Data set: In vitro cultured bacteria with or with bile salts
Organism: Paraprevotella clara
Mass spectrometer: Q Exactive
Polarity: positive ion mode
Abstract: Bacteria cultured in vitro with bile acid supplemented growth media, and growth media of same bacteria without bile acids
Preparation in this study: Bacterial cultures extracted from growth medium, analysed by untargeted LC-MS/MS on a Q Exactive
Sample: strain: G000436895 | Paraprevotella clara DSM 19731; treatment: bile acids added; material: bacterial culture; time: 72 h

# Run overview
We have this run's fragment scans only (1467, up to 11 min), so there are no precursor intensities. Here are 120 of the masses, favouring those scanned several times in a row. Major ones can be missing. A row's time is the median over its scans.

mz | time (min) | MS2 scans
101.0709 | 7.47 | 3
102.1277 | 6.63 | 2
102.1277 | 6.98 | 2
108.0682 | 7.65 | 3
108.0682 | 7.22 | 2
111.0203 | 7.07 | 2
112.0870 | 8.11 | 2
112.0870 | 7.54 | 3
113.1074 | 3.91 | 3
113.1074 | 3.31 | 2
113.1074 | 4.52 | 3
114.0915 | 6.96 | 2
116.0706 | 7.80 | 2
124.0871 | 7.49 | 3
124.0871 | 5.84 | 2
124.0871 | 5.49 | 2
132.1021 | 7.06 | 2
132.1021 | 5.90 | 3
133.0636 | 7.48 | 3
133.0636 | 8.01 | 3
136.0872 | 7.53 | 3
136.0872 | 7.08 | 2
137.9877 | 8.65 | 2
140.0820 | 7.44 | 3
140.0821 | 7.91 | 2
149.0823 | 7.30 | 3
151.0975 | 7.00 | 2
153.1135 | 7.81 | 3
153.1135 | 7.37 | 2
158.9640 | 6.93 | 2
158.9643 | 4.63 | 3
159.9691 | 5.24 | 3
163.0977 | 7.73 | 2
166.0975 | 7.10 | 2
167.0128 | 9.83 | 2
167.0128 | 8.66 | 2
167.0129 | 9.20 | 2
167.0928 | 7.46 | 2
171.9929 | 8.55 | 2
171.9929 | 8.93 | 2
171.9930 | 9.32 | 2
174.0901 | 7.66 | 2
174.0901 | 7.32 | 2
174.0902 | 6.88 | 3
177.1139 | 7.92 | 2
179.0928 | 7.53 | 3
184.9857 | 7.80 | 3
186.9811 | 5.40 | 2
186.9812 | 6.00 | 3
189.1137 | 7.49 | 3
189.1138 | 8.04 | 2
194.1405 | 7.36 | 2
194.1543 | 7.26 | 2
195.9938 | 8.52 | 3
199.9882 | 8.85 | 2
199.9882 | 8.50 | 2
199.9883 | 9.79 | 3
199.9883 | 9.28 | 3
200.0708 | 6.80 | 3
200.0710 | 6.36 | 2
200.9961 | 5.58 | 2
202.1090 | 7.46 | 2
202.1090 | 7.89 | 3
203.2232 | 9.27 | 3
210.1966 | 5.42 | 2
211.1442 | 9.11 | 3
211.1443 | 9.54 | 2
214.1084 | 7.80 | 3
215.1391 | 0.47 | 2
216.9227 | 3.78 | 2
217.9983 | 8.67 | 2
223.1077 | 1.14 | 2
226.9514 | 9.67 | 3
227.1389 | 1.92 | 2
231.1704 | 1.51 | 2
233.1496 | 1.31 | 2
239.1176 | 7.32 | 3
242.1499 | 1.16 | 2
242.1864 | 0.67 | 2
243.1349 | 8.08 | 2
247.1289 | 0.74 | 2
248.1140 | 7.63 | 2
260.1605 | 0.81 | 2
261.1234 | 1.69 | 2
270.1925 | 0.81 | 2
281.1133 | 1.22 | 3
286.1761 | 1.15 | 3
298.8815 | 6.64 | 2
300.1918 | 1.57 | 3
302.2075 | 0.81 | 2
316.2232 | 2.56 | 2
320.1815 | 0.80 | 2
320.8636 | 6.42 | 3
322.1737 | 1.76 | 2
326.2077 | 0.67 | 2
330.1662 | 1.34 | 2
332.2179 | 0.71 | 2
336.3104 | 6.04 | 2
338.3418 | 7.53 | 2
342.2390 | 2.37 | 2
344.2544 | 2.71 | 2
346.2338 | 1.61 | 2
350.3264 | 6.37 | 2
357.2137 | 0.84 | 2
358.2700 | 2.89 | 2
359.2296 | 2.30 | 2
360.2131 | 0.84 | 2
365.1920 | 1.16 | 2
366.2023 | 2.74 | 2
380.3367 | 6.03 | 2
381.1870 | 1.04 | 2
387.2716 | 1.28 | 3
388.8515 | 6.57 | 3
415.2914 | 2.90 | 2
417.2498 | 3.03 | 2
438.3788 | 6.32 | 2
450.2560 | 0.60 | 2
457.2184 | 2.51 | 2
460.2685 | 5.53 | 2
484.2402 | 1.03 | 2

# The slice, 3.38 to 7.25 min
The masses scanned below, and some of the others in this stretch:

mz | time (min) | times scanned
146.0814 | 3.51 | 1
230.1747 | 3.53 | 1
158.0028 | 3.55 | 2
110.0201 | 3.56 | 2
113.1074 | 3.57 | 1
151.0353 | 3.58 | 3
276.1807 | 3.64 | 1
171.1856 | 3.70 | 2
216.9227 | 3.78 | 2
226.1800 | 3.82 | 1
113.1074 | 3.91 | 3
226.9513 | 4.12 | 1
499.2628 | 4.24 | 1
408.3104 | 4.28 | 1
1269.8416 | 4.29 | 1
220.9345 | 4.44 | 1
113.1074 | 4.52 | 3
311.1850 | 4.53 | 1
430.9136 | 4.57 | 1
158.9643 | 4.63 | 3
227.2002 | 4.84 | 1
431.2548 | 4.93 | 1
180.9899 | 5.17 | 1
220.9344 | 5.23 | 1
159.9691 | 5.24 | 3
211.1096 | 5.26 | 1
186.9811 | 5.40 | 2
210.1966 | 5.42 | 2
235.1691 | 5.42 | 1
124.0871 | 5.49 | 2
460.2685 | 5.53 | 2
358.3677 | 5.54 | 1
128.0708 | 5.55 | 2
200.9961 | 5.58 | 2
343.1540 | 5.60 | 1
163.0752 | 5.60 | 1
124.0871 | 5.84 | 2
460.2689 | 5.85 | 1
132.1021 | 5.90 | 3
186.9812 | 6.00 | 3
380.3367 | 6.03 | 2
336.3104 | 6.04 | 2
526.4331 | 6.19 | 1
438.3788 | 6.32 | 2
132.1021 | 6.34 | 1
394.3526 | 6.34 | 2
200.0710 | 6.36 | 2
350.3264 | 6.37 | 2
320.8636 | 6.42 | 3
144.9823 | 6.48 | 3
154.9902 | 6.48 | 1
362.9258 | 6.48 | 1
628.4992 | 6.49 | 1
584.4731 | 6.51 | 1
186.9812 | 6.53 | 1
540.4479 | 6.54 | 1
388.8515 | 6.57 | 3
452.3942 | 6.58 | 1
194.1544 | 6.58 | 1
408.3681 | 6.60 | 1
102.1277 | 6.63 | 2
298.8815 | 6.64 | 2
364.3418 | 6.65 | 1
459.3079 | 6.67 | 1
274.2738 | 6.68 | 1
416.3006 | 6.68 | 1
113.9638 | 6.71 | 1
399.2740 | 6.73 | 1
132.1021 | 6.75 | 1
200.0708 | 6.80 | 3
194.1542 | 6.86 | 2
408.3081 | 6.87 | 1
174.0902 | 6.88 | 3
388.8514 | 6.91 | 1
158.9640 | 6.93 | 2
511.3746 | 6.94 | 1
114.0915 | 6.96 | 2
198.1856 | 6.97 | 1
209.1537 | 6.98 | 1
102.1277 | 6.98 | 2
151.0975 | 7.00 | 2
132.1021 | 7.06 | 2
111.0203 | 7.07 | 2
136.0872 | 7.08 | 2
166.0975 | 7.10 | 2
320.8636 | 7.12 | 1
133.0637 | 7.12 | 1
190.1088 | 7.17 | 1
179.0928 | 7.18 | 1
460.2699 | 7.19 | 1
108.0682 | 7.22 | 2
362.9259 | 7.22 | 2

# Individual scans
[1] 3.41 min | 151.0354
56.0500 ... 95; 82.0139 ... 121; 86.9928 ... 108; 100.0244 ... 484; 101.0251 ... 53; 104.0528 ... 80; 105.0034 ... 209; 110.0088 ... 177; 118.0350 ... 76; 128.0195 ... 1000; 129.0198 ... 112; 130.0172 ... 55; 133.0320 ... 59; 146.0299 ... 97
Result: Probably not a sample metabolite as such: magnesium adduct ion, MgC5H7N2O2+. Estimated probability 0.79.

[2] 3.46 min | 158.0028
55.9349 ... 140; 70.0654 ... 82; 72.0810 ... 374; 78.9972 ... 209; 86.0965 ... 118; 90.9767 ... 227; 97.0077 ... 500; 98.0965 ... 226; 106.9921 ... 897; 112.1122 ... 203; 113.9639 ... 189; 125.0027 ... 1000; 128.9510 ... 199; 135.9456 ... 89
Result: Formula: undetermined. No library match.

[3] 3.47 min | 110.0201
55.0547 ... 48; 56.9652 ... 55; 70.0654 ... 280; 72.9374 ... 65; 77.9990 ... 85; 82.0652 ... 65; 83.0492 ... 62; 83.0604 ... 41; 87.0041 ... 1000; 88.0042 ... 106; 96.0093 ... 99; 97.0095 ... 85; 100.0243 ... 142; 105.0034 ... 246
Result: Reads as inorganic or metal-containing ion. Estimated probability 0.91.

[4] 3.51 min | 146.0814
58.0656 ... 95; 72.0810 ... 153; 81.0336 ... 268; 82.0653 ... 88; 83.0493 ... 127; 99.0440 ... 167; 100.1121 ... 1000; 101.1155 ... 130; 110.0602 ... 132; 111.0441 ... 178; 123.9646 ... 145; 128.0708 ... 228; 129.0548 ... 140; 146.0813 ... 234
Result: Ion C6H12NO3+, likely [M+H]+ of C6H11NO3; structure open. Estimated probability 0.79.
Fragment ions:
  m/z 58.0656 C3H8N+
  m/z 72.0810 C4H10N+
  m/z 81.0336 C5H5O+
  m/z 82.0653 C5H8N+
  m/z 83.0493 C5H7O+
  m/z 99.0440 C5H7O2+
  m/z 110.0602 C6H8NO+
  m/z 111.0441 C6H7O2+
  m/z 128.0708 C6H10NO2+
  m/z 129.0548 C6H9O3+
  m/z 146.0813 C6H12NO3+ precursor

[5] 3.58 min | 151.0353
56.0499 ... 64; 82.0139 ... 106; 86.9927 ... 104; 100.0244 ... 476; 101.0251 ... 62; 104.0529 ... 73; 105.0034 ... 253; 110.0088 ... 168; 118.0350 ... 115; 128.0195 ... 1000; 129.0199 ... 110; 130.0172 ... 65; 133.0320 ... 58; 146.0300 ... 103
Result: Probably not a sample metabolite as such: magnesium adduct ion, MgC5H7N2O2+. Estimated probability 0.79.

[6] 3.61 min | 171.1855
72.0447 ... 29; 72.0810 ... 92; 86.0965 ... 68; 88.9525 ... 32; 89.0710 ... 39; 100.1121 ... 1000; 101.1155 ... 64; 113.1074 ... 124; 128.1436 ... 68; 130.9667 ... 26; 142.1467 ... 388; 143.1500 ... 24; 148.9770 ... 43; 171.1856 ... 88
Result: Ion C10H23N2+, likely [M+H]+ of C10H22N2; structure open. Estimated probability 0.89.
Possible structures for C10H22N2 [M+H]+ (probability):
  N,N,N',N'-tetraethylethene-1,2-diamine, CCN(C=CN(CC)CC)CC (0.17)
  none of these (0.83)
Fragment ions:
  m/z 72.0810 C4H10N+
  m/z 86.0965 C5H12N+
  m/z 100.1121 C6H14N+
  m/z 113.1074 C6H13N2+
  m/z 128.1436 C8H18N+
  m/z 171.1856 C10H23N2+ precursor

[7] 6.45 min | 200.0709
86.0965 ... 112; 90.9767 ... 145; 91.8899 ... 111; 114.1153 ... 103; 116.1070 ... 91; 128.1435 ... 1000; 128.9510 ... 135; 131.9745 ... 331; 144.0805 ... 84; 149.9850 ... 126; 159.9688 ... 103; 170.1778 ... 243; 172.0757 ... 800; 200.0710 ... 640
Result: Tentative composition C12H10NO2+. This spectrum alone may not be enough to confirm it. Much of the strong signal is not assigned to this ion.

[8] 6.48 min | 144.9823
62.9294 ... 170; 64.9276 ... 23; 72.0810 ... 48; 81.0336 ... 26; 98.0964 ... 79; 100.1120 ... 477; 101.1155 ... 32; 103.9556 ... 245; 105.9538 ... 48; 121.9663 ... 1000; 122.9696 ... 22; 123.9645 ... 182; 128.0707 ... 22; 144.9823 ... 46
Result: Reads as inorganic or metal-containing ion. A better scan would help confirm this. Estimated probability 0.78.

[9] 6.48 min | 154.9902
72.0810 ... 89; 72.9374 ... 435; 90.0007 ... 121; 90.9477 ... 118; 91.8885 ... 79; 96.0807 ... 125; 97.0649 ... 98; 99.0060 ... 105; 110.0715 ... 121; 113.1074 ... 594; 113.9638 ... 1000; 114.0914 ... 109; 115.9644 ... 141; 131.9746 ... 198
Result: Reads as inorganic or metal-containing ion. Estimated probability 0.80.

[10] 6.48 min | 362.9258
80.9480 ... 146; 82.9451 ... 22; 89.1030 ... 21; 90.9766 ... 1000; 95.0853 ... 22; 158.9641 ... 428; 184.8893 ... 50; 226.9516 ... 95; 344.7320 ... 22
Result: Reads as salt cluster ion. Estimated probability 0.94.

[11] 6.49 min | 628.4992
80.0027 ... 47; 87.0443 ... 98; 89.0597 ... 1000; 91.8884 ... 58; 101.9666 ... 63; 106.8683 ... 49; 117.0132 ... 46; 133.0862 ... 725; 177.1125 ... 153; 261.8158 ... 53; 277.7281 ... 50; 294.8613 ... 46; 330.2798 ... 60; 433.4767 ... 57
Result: [M+NH4]+ of C32H66O10; a weak lead is CCCCCCCCCCCCCCOCCOCCOCCOCCOCCOCCOCCOCCOCCO or something close to it. Estimated probability 0.63.
Fragment ions:
  m/z 87.0443 C4H7O2+
  m/z 89.0597 C4H9O2+
  m/z 133.0862 C6H13O3+
  m/z 177.1125 C8H17O4+
  m/z 330.2798 C22H36NO+
  m/z 433.4767 C31H61+

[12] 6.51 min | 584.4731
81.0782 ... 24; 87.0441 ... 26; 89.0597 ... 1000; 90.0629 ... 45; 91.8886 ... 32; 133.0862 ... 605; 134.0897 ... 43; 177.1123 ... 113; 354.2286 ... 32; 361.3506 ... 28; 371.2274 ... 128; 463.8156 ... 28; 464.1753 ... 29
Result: [M+NH4]+ of C30H62O9; a weak lead is CCCCCCCCCCCCCCOCCOCCOCCOCCOCCOCCOCCOCCO or something close to it. Estimated probability 0.60. Likely class: Organooxygen compounds.
Fragment ions:
  m/z 89.0597 C4H9O2+
  m/z 133.0862 C6H13O3+
  m/z 177.1123 C8H17O4+
  m/z 371.2274 C16H35O9+

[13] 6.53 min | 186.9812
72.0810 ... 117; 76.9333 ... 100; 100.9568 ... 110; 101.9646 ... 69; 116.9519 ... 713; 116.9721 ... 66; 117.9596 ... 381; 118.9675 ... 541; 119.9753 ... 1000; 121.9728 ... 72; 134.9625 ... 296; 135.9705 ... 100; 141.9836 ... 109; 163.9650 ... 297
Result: Reads as inorganic or metal-containing ion. Estimated probability 0.80.

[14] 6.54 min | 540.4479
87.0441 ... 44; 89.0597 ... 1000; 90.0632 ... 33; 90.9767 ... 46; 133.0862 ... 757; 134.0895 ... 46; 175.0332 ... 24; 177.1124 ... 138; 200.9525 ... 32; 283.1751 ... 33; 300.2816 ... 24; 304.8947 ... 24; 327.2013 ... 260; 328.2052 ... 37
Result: [M+NH4]+ of C28H58O8; a weak lead is CCCCCCCCCCCCCCOCCOCCOCCOCCOCCOCCOCCO or something close to it. Estimated probability 0.59. Likely class: Organooxygen compounds.
Fragment ions:
  m/z 87.0441 C4H7O2+
  m/z 327.2013 C14H31O8+

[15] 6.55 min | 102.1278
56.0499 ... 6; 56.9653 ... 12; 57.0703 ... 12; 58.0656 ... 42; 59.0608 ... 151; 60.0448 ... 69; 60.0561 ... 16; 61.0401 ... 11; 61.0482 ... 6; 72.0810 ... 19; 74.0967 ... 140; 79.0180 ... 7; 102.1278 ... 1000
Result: Ion formula C6H16N+; adduct and structure open.

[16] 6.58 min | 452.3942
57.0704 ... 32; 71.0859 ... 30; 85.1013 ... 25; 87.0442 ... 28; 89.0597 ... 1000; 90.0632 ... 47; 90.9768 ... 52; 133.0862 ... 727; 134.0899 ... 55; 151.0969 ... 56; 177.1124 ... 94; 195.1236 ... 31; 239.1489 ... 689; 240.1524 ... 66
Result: Likely CCCCCCCCCCCCCCOCCOCCOCCOCCOCCO or a close isomer (C24H50O6, [M+NH4]+). Estimated probability 0.74.
Fragment ions:
  m/z 151.0969 C6H15O4+
  m/z 239.1489 C10H23O6+

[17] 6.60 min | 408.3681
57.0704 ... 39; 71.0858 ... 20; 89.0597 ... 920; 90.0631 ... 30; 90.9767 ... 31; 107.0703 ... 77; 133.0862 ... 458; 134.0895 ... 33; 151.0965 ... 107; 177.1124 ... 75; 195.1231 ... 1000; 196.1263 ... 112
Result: [M+NH4]+ of C22H46O5; a weak lead is 2-[2-[2-(2-tetradecoxyethoxy)ethoxy]ethoxy]ethanol, CCCCCCCCCCCCCCOCCOCCOCCOCCO or something close to it. Estimated probability 0.64. Likely class: Organooxygen compounds.
Fragment ions:
  m/z 107.0703 C4H11O3+
  m/z 151.0965 C6H15O4+
  m/z 195.1231 C8H19O5+

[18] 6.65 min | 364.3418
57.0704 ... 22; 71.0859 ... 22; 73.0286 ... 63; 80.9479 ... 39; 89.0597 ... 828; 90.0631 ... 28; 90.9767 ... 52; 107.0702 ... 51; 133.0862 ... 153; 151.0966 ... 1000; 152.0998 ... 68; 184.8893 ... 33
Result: [M+NH4]+ of C20H42O4; a weak lead is 2-[2-(2-tetradecoxyethoxy)ethoxy]ethanol, CCCCCCCCCCCCCCOCCOCCOCCO or something close to it. Estimated probability 0.52.
Fragment ions:
  m/z 73.0286 C3H5O2+
  m/z 107.0702 C4H11O3+
  m/z 151.0966 C6H15O4+

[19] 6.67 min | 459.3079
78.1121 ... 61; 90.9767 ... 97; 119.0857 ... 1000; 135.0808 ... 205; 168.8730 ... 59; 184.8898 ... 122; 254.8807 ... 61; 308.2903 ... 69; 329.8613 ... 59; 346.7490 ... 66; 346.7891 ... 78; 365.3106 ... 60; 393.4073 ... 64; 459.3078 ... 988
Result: Ion C26H44NaO5+, likely [M+Na]+ of C26H44O5; structure open. This ion alone may not settle the call. Estimated probability 0.89.
Fragment ions:
  m/z 119.0857 C9H11+
  m/z 135.0808 C9H11O+
  m/z 459.3078 C26H44NaO5+ precursor

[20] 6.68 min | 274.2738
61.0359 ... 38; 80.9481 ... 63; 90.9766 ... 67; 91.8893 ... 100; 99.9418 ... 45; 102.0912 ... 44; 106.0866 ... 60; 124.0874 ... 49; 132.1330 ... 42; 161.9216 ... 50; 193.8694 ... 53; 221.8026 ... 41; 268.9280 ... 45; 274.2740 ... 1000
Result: Tentative composition C16H36NO2+.

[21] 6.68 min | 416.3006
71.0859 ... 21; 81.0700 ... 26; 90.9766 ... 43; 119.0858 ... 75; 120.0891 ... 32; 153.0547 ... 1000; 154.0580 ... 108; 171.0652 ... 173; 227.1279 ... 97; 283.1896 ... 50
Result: Tentative composition C22H42NO6+. Estimated probability 0.59.
Fragment ions:
  m/z 119.0858 C9H11+
  m/z 153.0547 C8H9O3+
  m/z 171.0652 C8H11O4+
  m/z 227.1279 C12H19O4+
  m/z 283.1896 C16H27O4+

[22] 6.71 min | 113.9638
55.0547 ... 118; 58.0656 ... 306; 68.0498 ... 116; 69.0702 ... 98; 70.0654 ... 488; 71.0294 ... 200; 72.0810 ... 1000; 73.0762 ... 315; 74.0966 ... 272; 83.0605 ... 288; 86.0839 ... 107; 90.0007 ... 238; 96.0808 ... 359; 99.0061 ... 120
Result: Formula: undetermined. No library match.

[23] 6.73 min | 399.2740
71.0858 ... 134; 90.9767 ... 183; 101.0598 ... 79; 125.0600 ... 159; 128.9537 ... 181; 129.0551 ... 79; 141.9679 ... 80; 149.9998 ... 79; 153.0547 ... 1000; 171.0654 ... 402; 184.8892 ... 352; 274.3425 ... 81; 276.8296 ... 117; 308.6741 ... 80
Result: Tentative composition C22H39O6+. This ion alone may not settle the call. Estimated probability 0.75.
Fragment ions:
  m/z 71.0858 C5H11+
  m/z 101.0598 C5H9O2+
  m/z 125.0600 C7H9O2+
  m/z 129.0551 C6H9O3+
  m/z 153.0547 C8H9O3+
  m/z 171.0654 C8H11O4+

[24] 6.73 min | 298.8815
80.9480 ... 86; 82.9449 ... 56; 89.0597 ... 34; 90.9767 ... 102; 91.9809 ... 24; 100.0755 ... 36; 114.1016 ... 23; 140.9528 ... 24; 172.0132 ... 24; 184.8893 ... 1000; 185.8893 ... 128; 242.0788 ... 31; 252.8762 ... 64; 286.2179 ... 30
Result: Reads as inorganic or metal-containing ion. Estimated probability 0.80.

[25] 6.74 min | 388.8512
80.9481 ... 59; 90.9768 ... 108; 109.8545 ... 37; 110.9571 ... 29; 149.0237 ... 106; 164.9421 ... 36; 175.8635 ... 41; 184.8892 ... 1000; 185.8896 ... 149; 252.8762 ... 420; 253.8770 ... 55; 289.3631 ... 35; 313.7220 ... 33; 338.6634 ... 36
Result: Reads as inorganic or metal-containing ion. Estimated probability 0.80.

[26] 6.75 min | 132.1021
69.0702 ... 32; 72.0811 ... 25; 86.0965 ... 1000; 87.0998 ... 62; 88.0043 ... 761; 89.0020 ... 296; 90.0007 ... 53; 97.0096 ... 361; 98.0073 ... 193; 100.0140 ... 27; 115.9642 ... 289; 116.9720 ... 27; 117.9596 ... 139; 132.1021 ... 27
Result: Ion C6H14NO2+, likely [M+H]+ of C6H13NO2; structure open. Much of the strong signal is not assigned to this ion.

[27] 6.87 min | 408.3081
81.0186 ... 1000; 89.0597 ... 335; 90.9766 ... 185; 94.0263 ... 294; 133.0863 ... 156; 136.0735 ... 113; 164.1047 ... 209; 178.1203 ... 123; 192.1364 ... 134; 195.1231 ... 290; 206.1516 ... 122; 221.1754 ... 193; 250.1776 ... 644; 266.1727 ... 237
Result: Tentative composition C22H43NNaO4+. Estimated probability 0.59.
Fragment ions:
  m/z 94.0263 C3H5NNaO+
  m/z 136.0735 C6H11NNaO+
  m/z 164.1047 C8H15NNaO+
  m/z 178.1203 C9H17NNaO+
  m/z 192.1364 C10H19NNaO+
  m/z 206.1516 C11H21NNaO+
  m/z 221.1754 C11H25O4+
  m/z 250.1776 C13H25NNaO2+
  m/z 266.1727 C13H25NNaO3+

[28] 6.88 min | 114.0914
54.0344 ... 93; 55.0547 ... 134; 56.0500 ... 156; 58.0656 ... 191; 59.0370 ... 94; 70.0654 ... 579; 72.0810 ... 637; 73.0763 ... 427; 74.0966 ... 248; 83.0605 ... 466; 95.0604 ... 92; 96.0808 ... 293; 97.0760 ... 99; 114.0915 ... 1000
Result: Ion C6H12NO+, likely [M+H]+ of C6H11NO; structure open. Estimated probability 0.77.
Fragment ions:
  m/z 54.0344 C3H4N+
  m/z 55.0547 C4H7+
  m/z 56.0500 C3H6N+
  m/z 58.0656 C3H8N+
  m/z 70.0654 C4H8N+
  m/z 72.0810 C4H10N+
  m/z 96.0808 C6H10N+
  m/z 114.0915 C6H12NO+ precursor

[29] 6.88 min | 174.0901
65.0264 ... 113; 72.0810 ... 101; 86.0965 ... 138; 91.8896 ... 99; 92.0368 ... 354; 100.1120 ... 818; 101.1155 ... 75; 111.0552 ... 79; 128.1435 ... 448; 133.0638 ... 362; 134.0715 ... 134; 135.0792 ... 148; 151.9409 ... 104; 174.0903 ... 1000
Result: Fragments with one fitting formula: 134.0715 C7H8N3+, 100.1120 C6H14N+, 86.0965 C5H12N+, 72.0810 C4H10N+. Commonly read as 86.0965 (leucine or isoleucine immonium), though other structures fit. Formula: undetermined. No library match.

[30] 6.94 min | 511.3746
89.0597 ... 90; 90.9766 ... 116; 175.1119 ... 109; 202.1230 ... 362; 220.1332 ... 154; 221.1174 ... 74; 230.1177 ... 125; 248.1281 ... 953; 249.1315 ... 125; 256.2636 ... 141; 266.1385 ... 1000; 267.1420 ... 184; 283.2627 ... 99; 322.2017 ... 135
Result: Fragments with one fitting formula: 89.0597 C4H9O2+. Formula candidates: C28H51N2O6+ 0.33. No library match.

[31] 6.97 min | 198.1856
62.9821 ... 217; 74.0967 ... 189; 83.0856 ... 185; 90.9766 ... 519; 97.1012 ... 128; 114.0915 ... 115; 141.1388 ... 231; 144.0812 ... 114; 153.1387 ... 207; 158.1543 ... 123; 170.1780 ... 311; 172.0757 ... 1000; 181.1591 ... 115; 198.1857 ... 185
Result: Tentative composition C12H24NO+. This spectrum alone may not be enough to confirm it. Much of the strong signal is not assigned to this ion.

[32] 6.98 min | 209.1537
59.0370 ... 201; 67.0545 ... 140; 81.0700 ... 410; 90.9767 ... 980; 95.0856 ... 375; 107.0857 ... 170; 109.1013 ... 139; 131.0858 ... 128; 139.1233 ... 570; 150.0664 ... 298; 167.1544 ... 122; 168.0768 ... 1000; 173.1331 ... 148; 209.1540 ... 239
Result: Tentative composition C13H21O2+. Much of the strong signal is not assigned to this ion.

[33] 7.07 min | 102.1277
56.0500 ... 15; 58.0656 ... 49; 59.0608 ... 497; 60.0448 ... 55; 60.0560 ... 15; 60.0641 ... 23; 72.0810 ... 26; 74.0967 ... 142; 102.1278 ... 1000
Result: Ion formula C6H16N+; adduct and structure open.

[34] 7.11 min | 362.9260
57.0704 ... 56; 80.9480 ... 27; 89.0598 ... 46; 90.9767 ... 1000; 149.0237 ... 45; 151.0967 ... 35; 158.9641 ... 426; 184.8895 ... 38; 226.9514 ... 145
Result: Reads as salt cluster ion. Estimated probability 0.94.

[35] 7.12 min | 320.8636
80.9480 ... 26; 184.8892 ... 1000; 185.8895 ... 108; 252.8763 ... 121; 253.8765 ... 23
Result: Reads as inorganic or metal-containing ion. Estimated probability 0.80.

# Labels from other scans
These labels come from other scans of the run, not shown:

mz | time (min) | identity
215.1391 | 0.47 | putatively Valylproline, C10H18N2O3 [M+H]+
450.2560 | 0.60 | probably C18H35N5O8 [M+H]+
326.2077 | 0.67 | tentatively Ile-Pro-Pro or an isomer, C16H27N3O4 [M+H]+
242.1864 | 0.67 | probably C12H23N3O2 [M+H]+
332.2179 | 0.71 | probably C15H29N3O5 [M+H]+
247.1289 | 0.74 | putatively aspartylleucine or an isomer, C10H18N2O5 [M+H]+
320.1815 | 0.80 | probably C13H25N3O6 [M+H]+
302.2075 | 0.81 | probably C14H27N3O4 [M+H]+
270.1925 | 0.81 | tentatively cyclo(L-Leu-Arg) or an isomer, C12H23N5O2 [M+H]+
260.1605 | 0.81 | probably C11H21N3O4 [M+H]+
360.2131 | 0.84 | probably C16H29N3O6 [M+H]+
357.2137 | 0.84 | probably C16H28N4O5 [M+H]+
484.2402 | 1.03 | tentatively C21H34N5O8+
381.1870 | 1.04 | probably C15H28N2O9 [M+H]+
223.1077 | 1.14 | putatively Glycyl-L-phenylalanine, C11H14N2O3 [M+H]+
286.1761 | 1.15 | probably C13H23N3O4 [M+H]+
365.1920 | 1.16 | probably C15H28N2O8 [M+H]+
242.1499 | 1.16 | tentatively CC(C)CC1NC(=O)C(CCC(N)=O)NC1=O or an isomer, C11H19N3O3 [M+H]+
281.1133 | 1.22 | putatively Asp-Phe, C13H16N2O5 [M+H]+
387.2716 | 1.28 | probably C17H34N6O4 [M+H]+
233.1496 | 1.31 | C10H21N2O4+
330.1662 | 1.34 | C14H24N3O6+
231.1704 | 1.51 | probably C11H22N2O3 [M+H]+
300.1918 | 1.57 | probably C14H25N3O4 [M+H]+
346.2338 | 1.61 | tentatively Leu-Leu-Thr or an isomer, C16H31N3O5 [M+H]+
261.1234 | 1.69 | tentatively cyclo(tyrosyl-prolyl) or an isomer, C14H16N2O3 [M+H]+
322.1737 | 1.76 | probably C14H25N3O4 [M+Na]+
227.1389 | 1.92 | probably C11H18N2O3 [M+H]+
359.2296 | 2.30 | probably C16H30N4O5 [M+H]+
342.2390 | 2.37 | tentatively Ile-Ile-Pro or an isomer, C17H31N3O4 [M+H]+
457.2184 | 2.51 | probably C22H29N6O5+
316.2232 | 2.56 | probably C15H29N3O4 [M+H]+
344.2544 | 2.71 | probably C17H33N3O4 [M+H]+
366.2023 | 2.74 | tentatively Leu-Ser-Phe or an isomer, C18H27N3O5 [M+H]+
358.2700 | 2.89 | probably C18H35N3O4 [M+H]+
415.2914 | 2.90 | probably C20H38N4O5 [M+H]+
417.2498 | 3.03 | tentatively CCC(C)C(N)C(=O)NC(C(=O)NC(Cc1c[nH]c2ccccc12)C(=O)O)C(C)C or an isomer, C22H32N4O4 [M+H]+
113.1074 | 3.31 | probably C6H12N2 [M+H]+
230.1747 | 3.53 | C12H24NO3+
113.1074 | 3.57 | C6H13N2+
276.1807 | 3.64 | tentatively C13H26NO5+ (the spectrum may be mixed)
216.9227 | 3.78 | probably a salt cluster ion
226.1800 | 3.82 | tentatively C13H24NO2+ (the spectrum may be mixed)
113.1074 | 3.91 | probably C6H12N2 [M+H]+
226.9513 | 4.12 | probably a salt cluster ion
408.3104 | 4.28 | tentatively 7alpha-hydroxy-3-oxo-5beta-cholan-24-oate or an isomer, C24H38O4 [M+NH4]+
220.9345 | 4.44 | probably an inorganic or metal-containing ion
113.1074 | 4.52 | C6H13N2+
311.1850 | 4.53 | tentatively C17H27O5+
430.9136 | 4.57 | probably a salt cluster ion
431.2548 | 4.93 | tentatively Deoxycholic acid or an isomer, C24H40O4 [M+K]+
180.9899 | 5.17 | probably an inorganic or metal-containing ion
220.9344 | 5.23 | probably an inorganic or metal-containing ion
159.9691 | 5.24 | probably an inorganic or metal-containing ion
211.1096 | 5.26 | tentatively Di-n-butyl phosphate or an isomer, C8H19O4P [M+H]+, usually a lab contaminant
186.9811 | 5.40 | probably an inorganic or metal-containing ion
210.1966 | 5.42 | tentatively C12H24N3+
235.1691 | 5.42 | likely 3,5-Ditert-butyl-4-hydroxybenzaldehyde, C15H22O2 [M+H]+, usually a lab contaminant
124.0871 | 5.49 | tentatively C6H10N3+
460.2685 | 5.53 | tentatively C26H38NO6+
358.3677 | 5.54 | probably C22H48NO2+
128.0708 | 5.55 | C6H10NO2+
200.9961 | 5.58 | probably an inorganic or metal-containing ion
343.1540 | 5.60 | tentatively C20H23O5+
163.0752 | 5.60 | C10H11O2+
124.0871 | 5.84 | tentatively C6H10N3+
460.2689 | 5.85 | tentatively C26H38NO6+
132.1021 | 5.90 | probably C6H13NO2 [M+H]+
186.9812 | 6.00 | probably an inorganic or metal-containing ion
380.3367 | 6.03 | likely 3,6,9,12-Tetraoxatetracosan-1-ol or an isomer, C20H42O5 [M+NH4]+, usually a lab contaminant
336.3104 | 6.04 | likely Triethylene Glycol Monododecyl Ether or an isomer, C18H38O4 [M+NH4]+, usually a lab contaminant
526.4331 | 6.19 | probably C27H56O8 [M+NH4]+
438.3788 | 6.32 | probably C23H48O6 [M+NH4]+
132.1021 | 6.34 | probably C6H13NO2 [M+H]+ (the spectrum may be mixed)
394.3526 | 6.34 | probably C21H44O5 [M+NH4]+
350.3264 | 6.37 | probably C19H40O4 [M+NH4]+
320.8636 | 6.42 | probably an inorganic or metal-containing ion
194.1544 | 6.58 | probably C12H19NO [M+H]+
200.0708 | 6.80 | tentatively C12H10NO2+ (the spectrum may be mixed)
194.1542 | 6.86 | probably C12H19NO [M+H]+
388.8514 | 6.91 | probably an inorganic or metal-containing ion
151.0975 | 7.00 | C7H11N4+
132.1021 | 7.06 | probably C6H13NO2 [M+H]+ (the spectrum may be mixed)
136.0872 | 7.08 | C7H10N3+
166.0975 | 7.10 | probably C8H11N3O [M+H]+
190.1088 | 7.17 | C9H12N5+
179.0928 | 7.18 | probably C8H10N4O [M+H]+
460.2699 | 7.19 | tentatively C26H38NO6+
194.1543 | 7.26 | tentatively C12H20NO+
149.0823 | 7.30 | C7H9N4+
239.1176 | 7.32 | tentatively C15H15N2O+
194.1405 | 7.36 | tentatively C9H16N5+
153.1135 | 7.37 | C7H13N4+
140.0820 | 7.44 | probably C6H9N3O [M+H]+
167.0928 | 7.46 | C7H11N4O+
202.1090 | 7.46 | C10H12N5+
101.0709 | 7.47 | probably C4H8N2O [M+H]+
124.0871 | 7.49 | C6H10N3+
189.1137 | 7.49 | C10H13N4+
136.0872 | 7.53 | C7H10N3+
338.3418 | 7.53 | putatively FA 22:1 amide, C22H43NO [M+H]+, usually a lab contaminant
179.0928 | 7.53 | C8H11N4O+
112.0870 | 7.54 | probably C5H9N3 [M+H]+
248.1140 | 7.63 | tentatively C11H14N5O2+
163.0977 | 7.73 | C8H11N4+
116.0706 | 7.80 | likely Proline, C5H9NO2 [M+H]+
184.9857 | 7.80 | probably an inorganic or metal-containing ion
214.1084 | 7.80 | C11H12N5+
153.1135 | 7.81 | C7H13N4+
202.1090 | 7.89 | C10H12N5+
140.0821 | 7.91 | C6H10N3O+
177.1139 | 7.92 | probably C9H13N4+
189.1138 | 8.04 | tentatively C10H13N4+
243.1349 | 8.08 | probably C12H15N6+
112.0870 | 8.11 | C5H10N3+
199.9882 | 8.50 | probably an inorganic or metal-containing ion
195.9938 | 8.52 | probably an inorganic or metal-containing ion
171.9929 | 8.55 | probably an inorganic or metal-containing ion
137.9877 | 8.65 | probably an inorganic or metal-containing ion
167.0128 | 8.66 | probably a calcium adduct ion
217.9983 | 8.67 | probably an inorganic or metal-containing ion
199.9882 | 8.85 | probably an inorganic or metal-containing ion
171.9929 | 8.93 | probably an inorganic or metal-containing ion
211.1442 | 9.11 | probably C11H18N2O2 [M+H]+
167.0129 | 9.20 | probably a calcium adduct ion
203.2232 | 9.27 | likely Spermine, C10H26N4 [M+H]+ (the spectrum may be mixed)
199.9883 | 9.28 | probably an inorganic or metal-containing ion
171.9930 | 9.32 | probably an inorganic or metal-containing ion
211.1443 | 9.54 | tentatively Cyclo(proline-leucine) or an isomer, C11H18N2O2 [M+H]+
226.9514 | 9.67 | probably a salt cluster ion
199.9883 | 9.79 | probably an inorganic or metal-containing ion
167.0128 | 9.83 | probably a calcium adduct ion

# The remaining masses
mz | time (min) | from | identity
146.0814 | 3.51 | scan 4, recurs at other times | probably C6H11NO3 [M+H]+ (perhaps background, or a peak's tail)
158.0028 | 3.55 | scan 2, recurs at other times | no label (perhaps background, or a peak's tail)
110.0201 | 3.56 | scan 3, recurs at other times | probably an inorganic or metal-containing ion (perhaps background, or a peak's tail)
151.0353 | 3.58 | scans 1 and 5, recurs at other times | probably a magnesium adduct ion (perhaps background, or a peak's tail)
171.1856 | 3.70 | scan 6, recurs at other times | probably C10H22N2 [M+H]+ (perhaps background, or a peak's tail)
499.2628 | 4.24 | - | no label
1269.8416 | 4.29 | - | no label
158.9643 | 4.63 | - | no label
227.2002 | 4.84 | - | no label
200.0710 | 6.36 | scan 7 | tentatively C12H10NO2+ (the spectrum may be mixed)
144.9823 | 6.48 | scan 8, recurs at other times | probably an inorganic or metal-containing ion (perhaps background, or a peak's tail)
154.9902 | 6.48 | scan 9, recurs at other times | probably an inorganic or metal-containing ion (perhaps background, or a peak's tail)
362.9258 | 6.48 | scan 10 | probably a salt cluster ion
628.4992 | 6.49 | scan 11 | tentatively CCCCCCCCCCCCCCOCCOCCOCCOCCOCCOCCOCCOCCOCCO or an isomer, C32H66O10 [M+NH4]+, usually a lab contaminant
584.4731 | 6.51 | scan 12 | tentatively CCCCCCCCCCCCCCOCCOCCOCCOCCOCCOCCOCCOCCO or an isomer, C30H62O9 [M+NH4]+, usually a lab contaminant
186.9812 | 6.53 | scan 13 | probably an inorganic or metal-containing ion
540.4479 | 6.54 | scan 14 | tentatively CCCCCCCCCCCCCCOCCOCCOCCOCCOCCOCCOCCO or an isomer, C28H58O8 [M+NH4]+, usually a lab contaminant
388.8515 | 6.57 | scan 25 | probably an inorganic or metal-containing ion
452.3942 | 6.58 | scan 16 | likely CCCCCCCCCCCCCCOCCOCCOCCOCCOCCO or an isomer, C24H50O6 [M+NH4]+, usually a lab contaminant
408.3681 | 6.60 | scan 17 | tentatively 2-[2-[2-(2-tetradecoxyethoxy)ethoxy]ethoxy]ethanol or an isomer, C22H46O5 [M+NH4]+, usually a lab contaminant
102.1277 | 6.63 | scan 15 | probably C6H16N+
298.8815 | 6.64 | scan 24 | probably an inorganic or metal-containing ion
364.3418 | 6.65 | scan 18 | tentatively 2-[2-(2-tetradecoxyethoxy)ethoxy]ethanol or an isomer, C20H42O4 [M+NH4]+, usually a lab contaminant
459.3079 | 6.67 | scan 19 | probably C26H44O5 [M+Na]+
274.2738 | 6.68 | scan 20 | tentatively C16H36NO2+
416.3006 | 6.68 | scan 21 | tentatively C22H42NO6+
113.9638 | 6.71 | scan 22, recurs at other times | no label (perhaps background, or a peak's tail)
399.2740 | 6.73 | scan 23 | tentatively C22H39O6+
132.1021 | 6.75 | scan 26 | probably C6H13NO2 [M+H]+ (the spectrum may be mixed)
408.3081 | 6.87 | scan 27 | tentatively C22H43NNaO4+
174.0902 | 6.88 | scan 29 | no label
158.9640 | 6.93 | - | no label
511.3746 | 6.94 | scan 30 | no label
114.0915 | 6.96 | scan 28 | probably C6H11NO [M+H]+
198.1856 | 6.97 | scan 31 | tentatively C12H24NO+ (the spectrum may be mixed)
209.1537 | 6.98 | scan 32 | tentatively C13H21O2+ (the spectrum may be mixed)
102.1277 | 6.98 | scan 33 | probably C6H16N+
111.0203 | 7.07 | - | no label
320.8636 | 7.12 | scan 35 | probably an inorganic or metal-containing ion
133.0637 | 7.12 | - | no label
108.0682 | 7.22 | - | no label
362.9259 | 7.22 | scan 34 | probably a salt cluster ion
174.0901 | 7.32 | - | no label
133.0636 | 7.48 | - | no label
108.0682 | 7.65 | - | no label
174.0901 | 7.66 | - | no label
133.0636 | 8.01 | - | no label